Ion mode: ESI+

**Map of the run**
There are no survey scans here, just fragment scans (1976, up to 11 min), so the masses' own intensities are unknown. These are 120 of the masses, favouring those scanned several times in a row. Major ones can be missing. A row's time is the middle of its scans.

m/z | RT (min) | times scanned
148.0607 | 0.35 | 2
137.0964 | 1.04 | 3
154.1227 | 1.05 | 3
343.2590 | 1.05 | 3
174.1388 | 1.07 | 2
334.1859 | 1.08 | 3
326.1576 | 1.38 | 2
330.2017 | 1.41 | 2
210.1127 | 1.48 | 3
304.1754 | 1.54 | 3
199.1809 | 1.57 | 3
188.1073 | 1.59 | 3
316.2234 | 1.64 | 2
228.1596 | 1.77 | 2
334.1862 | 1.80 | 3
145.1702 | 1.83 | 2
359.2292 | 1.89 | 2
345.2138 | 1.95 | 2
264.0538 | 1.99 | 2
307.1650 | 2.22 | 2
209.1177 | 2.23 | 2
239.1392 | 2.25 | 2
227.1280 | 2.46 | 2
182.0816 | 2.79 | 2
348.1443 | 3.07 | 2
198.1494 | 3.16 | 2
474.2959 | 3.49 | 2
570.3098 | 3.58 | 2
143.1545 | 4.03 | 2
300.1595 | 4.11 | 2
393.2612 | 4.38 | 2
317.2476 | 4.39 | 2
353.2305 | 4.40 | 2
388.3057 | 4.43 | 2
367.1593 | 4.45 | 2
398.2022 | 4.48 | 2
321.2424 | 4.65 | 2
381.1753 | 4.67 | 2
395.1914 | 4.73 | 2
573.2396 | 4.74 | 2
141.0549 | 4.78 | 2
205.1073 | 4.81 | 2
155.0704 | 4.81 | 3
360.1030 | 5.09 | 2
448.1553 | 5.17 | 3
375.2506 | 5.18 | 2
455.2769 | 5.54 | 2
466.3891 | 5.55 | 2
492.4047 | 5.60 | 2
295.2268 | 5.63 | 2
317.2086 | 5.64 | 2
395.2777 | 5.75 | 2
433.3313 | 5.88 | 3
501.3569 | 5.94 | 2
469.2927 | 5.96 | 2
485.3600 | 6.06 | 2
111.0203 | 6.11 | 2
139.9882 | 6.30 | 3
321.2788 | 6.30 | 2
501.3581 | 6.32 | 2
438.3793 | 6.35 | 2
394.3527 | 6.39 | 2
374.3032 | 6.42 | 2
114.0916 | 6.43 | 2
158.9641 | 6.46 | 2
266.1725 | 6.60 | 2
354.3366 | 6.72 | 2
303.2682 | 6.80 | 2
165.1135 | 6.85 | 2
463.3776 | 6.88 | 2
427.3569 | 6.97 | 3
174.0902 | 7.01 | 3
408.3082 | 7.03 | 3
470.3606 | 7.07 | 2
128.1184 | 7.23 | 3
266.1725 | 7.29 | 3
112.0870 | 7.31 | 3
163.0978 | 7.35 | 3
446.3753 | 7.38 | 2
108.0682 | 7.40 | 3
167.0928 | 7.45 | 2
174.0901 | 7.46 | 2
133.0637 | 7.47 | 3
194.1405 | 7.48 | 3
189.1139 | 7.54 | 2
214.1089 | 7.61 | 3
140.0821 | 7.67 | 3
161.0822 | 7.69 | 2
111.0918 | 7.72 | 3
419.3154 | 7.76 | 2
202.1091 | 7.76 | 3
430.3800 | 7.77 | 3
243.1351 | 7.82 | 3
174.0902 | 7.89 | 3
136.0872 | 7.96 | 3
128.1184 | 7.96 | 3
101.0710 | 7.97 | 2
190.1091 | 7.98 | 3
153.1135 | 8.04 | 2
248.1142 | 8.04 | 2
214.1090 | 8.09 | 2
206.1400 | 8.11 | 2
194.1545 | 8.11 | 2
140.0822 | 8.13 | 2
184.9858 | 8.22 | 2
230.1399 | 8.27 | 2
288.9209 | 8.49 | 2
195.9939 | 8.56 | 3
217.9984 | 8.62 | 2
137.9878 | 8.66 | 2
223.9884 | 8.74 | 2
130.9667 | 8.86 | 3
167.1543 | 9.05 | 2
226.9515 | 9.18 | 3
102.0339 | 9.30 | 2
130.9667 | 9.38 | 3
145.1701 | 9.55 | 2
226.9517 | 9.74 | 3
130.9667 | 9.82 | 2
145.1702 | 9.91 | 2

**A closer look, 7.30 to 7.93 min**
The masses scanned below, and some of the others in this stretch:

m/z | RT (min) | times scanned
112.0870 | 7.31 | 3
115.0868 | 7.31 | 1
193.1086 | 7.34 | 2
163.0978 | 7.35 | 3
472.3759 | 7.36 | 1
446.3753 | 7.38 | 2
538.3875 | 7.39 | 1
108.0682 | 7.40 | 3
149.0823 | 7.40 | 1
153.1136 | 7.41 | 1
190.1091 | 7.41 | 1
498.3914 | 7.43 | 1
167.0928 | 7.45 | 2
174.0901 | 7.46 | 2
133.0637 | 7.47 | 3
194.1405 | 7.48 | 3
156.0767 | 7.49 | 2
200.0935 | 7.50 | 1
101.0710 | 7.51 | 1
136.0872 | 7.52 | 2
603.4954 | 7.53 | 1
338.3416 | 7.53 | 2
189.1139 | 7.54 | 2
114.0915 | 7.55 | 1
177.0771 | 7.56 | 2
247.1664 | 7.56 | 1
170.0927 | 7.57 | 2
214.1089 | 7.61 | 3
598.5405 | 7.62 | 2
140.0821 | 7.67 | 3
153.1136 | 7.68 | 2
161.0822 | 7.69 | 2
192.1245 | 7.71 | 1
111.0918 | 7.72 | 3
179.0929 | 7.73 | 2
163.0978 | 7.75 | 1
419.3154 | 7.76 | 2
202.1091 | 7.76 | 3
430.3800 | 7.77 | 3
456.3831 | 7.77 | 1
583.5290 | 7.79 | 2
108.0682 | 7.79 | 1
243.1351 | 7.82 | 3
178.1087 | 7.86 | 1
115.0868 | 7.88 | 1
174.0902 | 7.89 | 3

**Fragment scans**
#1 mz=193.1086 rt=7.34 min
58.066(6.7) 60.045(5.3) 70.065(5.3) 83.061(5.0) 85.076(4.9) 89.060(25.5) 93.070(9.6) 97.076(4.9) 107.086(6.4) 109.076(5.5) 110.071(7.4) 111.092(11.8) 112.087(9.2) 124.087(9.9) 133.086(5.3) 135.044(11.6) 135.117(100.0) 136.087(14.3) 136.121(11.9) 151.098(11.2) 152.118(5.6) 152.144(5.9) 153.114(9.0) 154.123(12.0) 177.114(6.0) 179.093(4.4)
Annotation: Ion formula C9H13N4O+; adduct and structure open. Another ion of the same compound would help confirm this. Some main peaks are unassigned, so the spectrum may be mixed.

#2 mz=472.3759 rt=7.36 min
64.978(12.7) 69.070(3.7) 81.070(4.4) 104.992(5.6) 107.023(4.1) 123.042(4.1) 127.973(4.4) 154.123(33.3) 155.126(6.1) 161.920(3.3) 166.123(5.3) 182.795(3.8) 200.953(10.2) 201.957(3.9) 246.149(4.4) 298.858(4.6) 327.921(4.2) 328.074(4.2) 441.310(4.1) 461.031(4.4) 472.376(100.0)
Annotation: Low-mass fragments fit 166.123 C10H16NO+, 154.123 C9H16NO+, 81.070 C6H9+, 69.070 C5H9+.

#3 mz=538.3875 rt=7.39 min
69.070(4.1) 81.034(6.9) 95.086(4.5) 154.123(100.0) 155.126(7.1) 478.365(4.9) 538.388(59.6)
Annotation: Ranked ion formulas (unconfirmed): C27H57NO7P+ 0.63; C34H52NO4+ 0.10. The first would be C27H56NO7P as [M+H]+. Under C27H57NO7P+: assigned ions: 478.365 C25H53NO5P+, 154.123 C9H16NO+, 95.086 C7H11+, 81.034 C5H5O+, 69.070 C5H9+.

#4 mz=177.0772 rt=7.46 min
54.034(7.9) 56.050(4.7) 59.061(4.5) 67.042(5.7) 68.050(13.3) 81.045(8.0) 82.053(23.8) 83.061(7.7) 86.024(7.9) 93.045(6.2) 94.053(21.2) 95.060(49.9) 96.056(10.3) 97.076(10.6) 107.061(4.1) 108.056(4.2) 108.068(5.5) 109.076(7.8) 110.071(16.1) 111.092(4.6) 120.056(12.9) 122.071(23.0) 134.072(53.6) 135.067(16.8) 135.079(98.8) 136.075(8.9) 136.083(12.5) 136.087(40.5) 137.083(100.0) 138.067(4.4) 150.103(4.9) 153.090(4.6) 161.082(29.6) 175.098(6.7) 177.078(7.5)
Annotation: Tentative composition C8H9N4O+.
Peak formulas, by exact mass: m/z 54.034 C3H4N+; m/z 56.050 C3H6N+; m/z 68.050 C4H6N+; m/z 81.045 C4H5N2+; m/z 83.061 C4H7N2+; m/z 93.045 C5H5N2+; m/z 94.053 C5H6N2+•; m/z 95.060 C5H7N2+; m/z 96.056 C4H6N3+; m/z 107.061 C6H7N2+; m/z 108.056 C5H6N3+; m/z 109.076 C6H9N2+; m/z 110.071 C5H8N3+; m/z 120.056 C6H6N3+; m/z 122.071 C6H8N3+; m/z 134.072 C7H8N3+; m/z 135.067 C6H7N4+; m/z 135.079 C7H9N3+•; m/z 138.067 C6H8N3O+; m/z 177.078 C8H9N4O+ precursor

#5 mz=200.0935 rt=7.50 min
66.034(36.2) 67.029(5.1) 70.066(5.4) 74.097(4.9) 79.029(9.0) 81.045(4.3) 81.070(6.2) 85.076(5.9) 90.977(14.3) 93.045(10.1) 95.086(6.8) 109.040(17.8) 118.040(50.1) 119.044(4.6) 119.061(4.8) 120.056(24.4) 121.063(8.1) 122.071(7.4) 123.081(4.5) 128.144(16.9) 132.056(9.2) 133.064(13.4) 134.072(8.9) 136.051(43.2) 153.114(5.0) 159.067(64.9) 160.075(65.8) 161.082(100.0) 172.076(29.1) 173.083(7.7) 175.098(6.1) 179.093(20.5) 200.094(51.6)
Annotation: Tentative composition C10H10N5+. The call may need more than this one scan.
Peak formulas, by exact mass: m/z 66.034 C4H4N+; m/z 67.029 C3H3N2+; m/z 79.029 C4H3N2+; m/z 81.045 C4H5N2+; m/z 93.045 C5H5N2+; m/z 118.040 C6H4N3+; m/z 119.061 C7H7N2+; m/z 120.056 C6H6N3+; m/z 122.071 C6H8N3+; m/z 132.056 C7H6N3+; m/z 133.064 C7H7N3+•; m/z 134.072 C7H8N3+; m/z 159.067 C8H7N4+; m/z 160.075 C8H8N4+•; m/z 161.082 C8H9N4+; m/z 173.083 C9H9N4+; m/z 200.094 C10H10N5+ precursor

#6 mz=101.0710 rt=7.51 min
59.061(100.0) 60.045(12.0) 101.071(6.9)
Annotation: C4H9N2O+; most likely C4H8N2O as [M+H]+. No structure assigned.
Peak formulas, by exact mass: m/z 59.061 C2H7N2+; m/z 60.045 C2H6NO+; m/z 101.071 C4H9N2O+ precursor

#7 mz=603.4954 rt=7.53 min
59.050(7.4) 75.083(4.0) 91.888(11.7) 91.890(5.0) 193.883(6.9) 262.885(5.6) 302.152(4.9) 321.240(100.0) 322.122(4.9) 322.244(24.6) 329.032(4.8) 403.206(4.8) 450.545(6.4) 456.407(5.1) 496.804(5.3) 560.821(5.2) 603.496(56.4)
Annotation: C36H68NaO5+; most likely C36H68O5 as [M+Na]+. No structure assigned. Another ion of the same compound would help confirm this.
Peak formulas, by exact mass: m/z 59.050 C3H7O+; m/z 321.240 C18H34NaO3+; m/z 603.496 C36H68NaO5+ precursor

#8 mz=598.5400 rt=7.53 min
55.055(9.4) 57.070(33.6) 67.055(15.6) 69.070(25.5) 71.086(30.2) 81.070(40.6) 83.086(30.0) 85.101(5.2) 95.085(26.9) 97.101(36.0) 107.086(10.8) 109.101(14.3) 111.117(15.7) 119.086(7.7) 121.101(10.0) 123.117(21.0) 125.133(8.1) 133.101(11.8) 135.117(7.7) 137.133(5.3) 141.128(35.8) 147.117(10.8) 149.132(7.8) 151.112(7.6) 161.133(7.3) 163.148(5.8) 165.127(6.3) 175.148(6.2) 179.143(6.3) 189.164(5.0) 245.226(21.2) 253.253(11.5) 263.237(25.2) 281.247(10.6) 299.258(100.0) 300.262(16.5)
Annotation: C36H72NO5+; most likely C36H68O5 as [M+NH4]+. No structure assigned.
Peak formulas, by exact mass: m/z 55.055 C4H7+; m/z 57.070 C4H9+; m/z 67.055 C5H7+; m/z 69.070 C5H9+; m/z 71.086 C5H11+; m/z 81.070 C6H9+; m/z 83.086 C6H11+; m/z 85.101 C6H13+; m/z 95.085 C7H11+; m/z 97.101 C7H13+; m/z 107.086 C8H11+; m/z 109.101 C8H13+; m/z 111.117 C8H15+; m/z 119.086 C9H11+; m/z 121.101 C9H13+; m/z 123.117 C9H15+; m/z 125.133 C9H17+; m/z 133.101 C10H13+; m/z 135.117 C10H15+; m/z 137.133 C10H17+; m/z 141.128 C9H17O+; m/z 147.117 C11H15+; m/z 149.132 C11H17+; m/z 151.112 C10H15O+; m/z 161.133 C12H17+; m/z 163.148 C12H19+; m/z 165.127 C11H17O+; m/z 175.148 C13H19+; m/z 179.143 C12H19O+; m/z 189.164 C14H21+; m/z 245.226 C18H29+; m/z 253.253 C17H33O+; m/z 263.237 C18H31O+; m/z 281.247 C18H33O2+; m/z 299.258 C18H35O3+

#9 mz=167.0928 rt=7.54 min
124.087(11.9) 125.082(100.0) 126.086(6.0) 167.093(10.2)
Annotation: Ion formula C7H11N4O+; adduct and structure open.
Peak formulas, by exact mass: m/z 124.087 C6H10N3+; m/z 125.082 C5H9N4+; m/z 167.093 C7H11N4O+ precursor

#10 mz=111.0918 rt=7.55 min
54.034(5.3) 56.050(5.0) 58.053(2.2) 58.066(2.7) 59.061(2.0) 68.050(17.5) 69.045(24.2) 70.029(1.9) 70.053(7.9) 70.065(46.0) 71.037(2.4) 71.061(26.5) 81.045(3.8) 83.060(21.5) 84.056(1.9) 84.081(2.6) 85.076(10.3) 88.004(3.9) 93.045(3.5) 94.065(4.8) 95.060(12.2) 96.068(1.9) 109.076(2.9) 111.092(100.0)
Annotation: Ion formula C6H11N2+; adduct and structure open.
Peak formulas, by exact mass: m/z 54.034 C3H4N+; m/z 56.050 C3H6N+; m/z 58.066 C3H8N+; m/z 59.061 C2H7N2+; m/z 68.050 C4H6N+; m/z 69.045 C3H5N2+; m/z 70.065 C4H8N+; m/z 71.061 C3H7N2+; m/z 81.045 C4H5N2+; m/z 83.060 C4H7N2+; m/z 84.081 C5H10N+; m/z 85.076 C4H9N2+; m/z 94.065 C6H8N+; m/z 95.060 C5H7N2+; m/z 111.092 C6H11N2+ precursor

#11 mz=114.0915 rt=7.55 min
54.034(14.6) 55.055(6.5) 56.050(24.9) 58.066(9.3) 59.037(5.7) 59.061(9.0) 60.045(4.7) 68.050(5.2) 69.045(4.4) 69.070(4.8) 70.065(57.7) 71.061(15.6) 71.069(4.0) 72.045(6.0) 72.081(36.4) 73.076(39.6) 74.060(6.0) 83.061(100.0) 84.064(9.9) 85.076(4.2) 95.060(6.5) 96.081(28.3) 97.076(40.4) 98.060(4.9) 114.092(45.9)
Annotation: C6H12NO+; most likely C6H11NO as [M+H]+. No structure assigned.

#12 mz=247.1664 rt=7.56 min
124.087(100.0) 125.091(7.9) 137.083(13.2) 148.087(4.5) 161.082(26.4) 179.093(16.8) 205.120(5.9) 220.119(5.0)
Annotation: Ion formula C12H19N6+; adduct and structure open.
Peak formulas, by exact mass: m/z 124.087 C6H10N3+; m/z 137.083 C6H9N4+; m/z 148.087 C8H10N3+; m/z 161.082 C8H9N4+; m/z 205.120 C9H13N6+

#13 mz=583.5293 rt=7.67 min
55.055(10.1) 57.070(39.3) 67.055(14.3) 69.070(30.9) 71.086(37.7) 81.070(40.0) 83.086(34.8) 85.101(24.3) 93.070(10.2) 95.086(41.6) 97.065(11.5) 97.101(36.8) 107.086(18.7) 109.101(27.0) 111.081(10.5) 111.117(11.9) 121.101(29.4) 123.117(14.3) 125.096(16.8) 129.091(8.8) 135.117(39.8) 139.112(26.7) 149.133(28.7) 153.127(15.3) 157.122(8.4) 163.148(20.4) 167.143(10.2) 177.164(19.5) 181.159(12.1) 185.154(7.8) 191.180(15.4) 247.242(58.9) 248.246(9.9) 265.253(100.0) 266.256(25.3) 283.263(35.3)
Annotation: Ion formula C36H71O5+; adduct and structure open.
Peak formulas, by exact mass: m/z 55.055 C4H7+; m/z 57.070 C4H9+; m/z 67.055 C5H7+; m/z 69.070 C5H9+; m/z 71.086 C5H11+; m/z 81.070 C6H9+; m/z 83.086 C6H11+; m/z 85.101 C6H13+; m/z 93.070 C7H9+; m/z 95.086 C7H11+; m/z 97.065 C6H9O+; m/z 97.101 C7H13+; m/z 107.086 C8H11+; m/z 109.101 C8H13+; m/z 111.081 C7H11O+; m/z 111.117 C8H15+; m/z 121.101 C9H13+; m/z 123.117 C9H15+; m/z 125.096 C8H13O+; m/z 129.091 C7H13O2+; m/z 135.117 C10H15+; m/z 139.112 C9H15O+; m/z 149.133 C11H17+; m/z 153.127 C10H17O+; m/z 157.122 C9H17O2+; m/z 163.148 C12H19+; m/z 167.143 C11H19O+; m/z 177.164 C13H21+; m/z 181.159 C12H21O+; m/z 185.154 C11H21O2+; m/z 191.180 C14H23+; m/z 247.242 C18H31+; m/z 265.253 C18H33O+; m/z 283.263 C18H35O2+

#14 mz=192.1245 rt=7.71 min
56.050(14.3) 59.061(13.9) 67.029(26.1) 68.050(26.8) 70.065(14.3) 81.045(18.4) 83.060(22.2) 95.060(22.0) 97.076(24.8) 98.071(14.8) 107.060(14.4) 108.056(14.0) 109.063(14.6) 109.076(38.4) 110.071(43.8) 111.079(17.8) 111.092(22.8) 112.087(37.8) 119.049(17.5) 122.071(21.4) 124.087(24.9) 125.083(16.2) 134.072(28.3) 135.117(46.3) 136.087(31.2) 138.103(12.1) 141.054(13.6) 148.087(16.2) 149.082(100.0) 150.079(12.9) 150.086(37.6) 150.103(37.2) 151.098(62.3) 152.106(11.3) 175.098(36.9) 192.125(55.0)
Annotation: Ion formula C9H14N5+; adduct and structure open.
Peak formulas, by exact mass: m/z 56.050 C3H6N+; m/z 59.061 C2H7N2+; m/z 67.029 C3H3N2+; m/z 68.050 C4H6N+; m/z 70.065 C4H8N+; m/z 81.045 C4H5N2+; m/z 83.060 C4H7N2+; m/z 95.060 C5H7N2+; m/z 97.076 C5H9N2+; m/z 98.071 C4H8N3+; m/z 107.060 C6H7N2+; m/z 108.056 C5H6N3+; m/z 109.063 C5H7N3+•; m/z 109.076 C6H9N2+; m/z 110.071 C5H8N3+; m/z 111.092 C6H11N2+; m/z 112.087 C5H10N3+; m/z 122.071 C6H8N3+; m/z 124.087 C6H10N3+; m/z 125.083 C5H9N4+; m/z 134.072 C7H8N3+; m/z 136.087 C7H10N3+; m/z 138.103 C7H12N3+; m/z 148.087 C8H10N3+; m/z 149.082 C7H9N4+; m/z 150.103 C8H12N3+; m/z 151.098 C7H11N4+; m/z 175.098 C9H11N4+; m/z 192.125 C9H14N5+ precursor

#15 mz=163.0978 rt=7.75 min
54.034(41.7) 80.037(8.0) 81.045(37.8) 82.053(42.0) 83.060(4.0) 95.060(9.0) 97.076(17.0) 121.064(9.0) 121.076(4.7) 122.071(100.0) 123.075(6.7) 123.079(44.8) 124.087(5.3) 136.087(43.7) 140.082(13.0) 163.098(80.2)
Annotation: Ion formula C8H11N4+; adduct and structure open.
Peak formulas, by exact mass: m/z 54.034 C3H4N+; m/z 81.045 C4H5N2+; m/z 83.060 C4H7N2+; m/z 95.060 C5H7N2+; m/z 97.076 C5H9N2+; m/z 121.076 C7H9N2+; m/z 122.071 C6H8N3+; m/z 123.079 C6H9N3+•; m/z 124.087 C6H10N3+; m/z 136.087 C7H10N3+; m/z 163.098 C8H11N4+ precursor

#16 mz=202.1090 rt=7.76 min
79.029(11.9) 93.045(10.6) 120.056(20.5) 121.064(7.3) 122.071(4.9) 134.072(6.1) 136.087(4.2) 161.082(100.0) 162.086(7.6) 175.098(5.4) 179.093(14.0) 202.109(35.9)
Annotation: Ion formula C10H12N5+; adduct and structure open.
Peak formulas, by exact mass: m/z 79.029 C4H3N2+; m/z 93.045 C5H5N2+; m/z 120.056 C6H6N3+; m/z 122.071 C6H8N3+; m/z 134.072 C7H8N3+; m/z 136.087 C7H10N3+; m/z 161.082 C8H9N4+; m/z 175.098 C9H11N4+; m/z 202.109 C10H12N5+ precursor

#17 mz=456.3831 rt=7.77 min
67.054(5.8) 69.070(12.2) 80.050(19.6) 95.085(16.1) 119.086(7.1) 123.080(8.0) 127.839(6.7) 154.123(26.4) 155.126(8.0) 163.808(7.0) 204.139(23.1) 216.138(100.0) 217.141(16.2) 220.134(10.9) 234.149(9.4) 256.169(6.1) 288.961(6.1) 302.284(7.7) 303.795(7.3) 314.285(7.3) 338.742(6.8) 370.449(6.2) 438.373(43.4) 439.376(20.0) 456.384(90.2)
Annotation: Tentative composition C30H50NO2+.
Peak formulas, by exact mass: m/z 67.054 C5H7+; m/z 69.070 C5H9+; m/z 80.050 C5H6N+; m/z 95.085 C7H11+; m/z 119.086 C9H11+; m/z 123.080 C8H11O+; m/z 154.123 C9H16NO+; m/z 204.139 C13H18NO+; m/z 216.138 C14H18NO+; m/z 220.134 C13H18NO2+; m/z 234.149 C14H20NO2+; m/z 302.284 C21H36N+; m/z 314.285 C22H36N+; m/z 438.373 C30H48NO+; m/z 456.384 C30H50NO2+ precursor

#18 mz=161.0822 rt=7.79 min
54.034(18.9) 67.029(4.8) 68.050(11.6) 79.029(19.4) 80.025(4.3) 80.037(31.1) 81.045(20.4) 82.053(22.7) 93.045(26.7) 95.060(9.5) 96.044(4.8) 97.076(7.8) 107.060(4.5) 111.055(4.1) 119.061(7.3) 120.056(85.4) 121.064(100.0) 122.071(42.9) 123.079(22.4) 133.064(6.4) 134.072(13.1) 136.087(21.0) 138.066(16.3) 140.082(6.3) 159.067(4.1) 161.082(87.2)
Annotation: Ion formula C8H9N4+; adduct and structure open.
Peak formulas, by exact mass: m/z 54.034 C3H4N+; m/z 67.029 C3H3N2+; m/z 68.050 C4H6N+; m/z 79.029 C4H3N2+; m/z 80.025 C3H2N3+; m/z 80.037 C4H4N2+•; m/z 81.045 C4H5N2+; m/z 93.045 C5H5N2+; m/z 95.060 C5H7N2+; m/z 107.060 C6H7N2+; m/z 119.061 C7H7N2+; m/z 120.056 C6H6N3+; m/z 121.064 C6H7N3+•; m/z 122.071 C6H8N3+; m/z 134.072 C7H8N3+; m/z 161.082 C8H9N4+ precursor

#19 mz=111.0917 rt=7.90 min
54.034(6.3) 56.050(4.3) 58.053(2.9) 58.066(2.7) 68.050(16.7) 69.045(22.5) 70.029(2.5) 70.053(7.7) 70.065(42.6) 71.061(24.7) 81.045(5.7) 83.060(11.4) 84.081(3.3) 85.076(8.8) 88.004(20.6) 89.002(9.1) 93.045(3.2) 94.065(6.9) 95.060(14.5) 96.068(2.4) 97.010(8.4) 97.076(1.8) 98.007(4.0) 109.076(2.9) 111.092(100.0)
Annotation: Ion formula C6H11N2+; adduct and structure open.
Peak formulas, by exact mass: m/z 54.034 C3H4N+; m/z 56.050 C3H6N+; m/z 58.066 C3H8N+; m/z 68.050 C4H6N+; m/z 69.045 C3H5N2+; m/z 70.065 C4H8N+; m/z 71.061 C3H7N2+; m/z 81.045 C4H5N2+; m/z 83.060 C4H7N2+; m/z 84.081 C5H10N+; m/z 85.076 C4H9N2+; m/z 94.065 C6H8N+; m/z 95.060 C5H7N2+; m/z 97.076 C5H9N2+; m/z 111.092 C6H11N2+ precursor

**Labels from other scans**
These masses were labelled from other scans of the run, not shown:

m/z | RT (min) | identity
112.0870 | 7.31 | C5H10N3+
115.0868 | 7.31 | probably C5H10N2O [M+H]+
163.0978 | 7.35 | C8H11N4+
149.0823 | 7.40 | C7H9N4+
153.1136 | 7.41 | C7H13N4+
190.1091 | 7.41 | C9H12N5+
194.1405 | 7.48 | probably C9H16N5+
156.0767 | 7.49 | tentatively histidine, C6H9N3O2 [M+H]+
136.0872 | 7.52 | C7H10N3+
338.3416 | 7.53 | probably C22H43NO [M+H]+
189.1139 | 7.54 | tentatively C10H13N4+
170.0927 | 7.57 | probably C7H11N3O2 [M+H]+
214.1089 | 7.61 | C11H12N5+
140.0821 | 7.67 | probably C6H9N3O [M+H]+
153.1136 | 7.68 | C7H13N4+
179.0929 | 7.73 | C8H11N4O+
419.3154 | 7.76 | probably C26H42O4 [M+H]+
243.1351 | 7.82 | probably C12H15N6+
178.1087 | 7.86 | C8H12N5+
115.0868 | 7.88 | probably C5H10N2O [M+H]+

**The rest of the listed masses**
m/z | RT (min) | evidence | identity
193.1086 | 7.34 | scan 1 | probably C9H13N4O+ (the spectrum may be mixed)
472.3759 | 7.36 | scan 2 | unassigned
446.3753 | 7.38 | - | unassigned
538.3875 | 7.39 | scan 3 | unassigned
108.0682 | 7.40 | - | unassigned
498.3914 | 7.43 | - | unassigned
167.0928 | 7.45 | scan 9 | C7H11N4O+
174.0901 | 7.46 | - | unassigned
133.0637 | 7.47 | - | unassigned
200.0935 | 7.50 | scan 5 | tentatively C10H10N5+
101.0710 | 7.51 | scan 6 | probably C4H8N2O [M+H]+
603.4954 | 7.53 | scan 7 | probably C36H68O5 [M+Na]+
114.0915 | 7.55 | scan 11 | probably C6H11NO [M+H]+
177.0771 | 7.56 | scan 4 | tentatively C8H9N4O+
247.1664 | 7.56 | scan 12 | C12H19N6+
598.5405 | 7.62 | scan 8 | probably C36H68O5 [M+NH4]+
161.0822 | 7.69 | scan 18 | C8H9N4+
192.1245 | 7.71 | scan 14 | C9H14N5+
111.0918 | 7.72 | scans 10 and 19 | C6H11N2+
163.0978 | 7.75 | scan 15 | C8H11N4+
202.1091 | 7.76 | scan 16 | C10H12N5+
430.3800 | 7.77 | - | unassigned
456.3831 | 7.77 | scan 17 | tentatively C30H50NO2+
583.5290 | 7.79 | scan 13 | C36H71O5+
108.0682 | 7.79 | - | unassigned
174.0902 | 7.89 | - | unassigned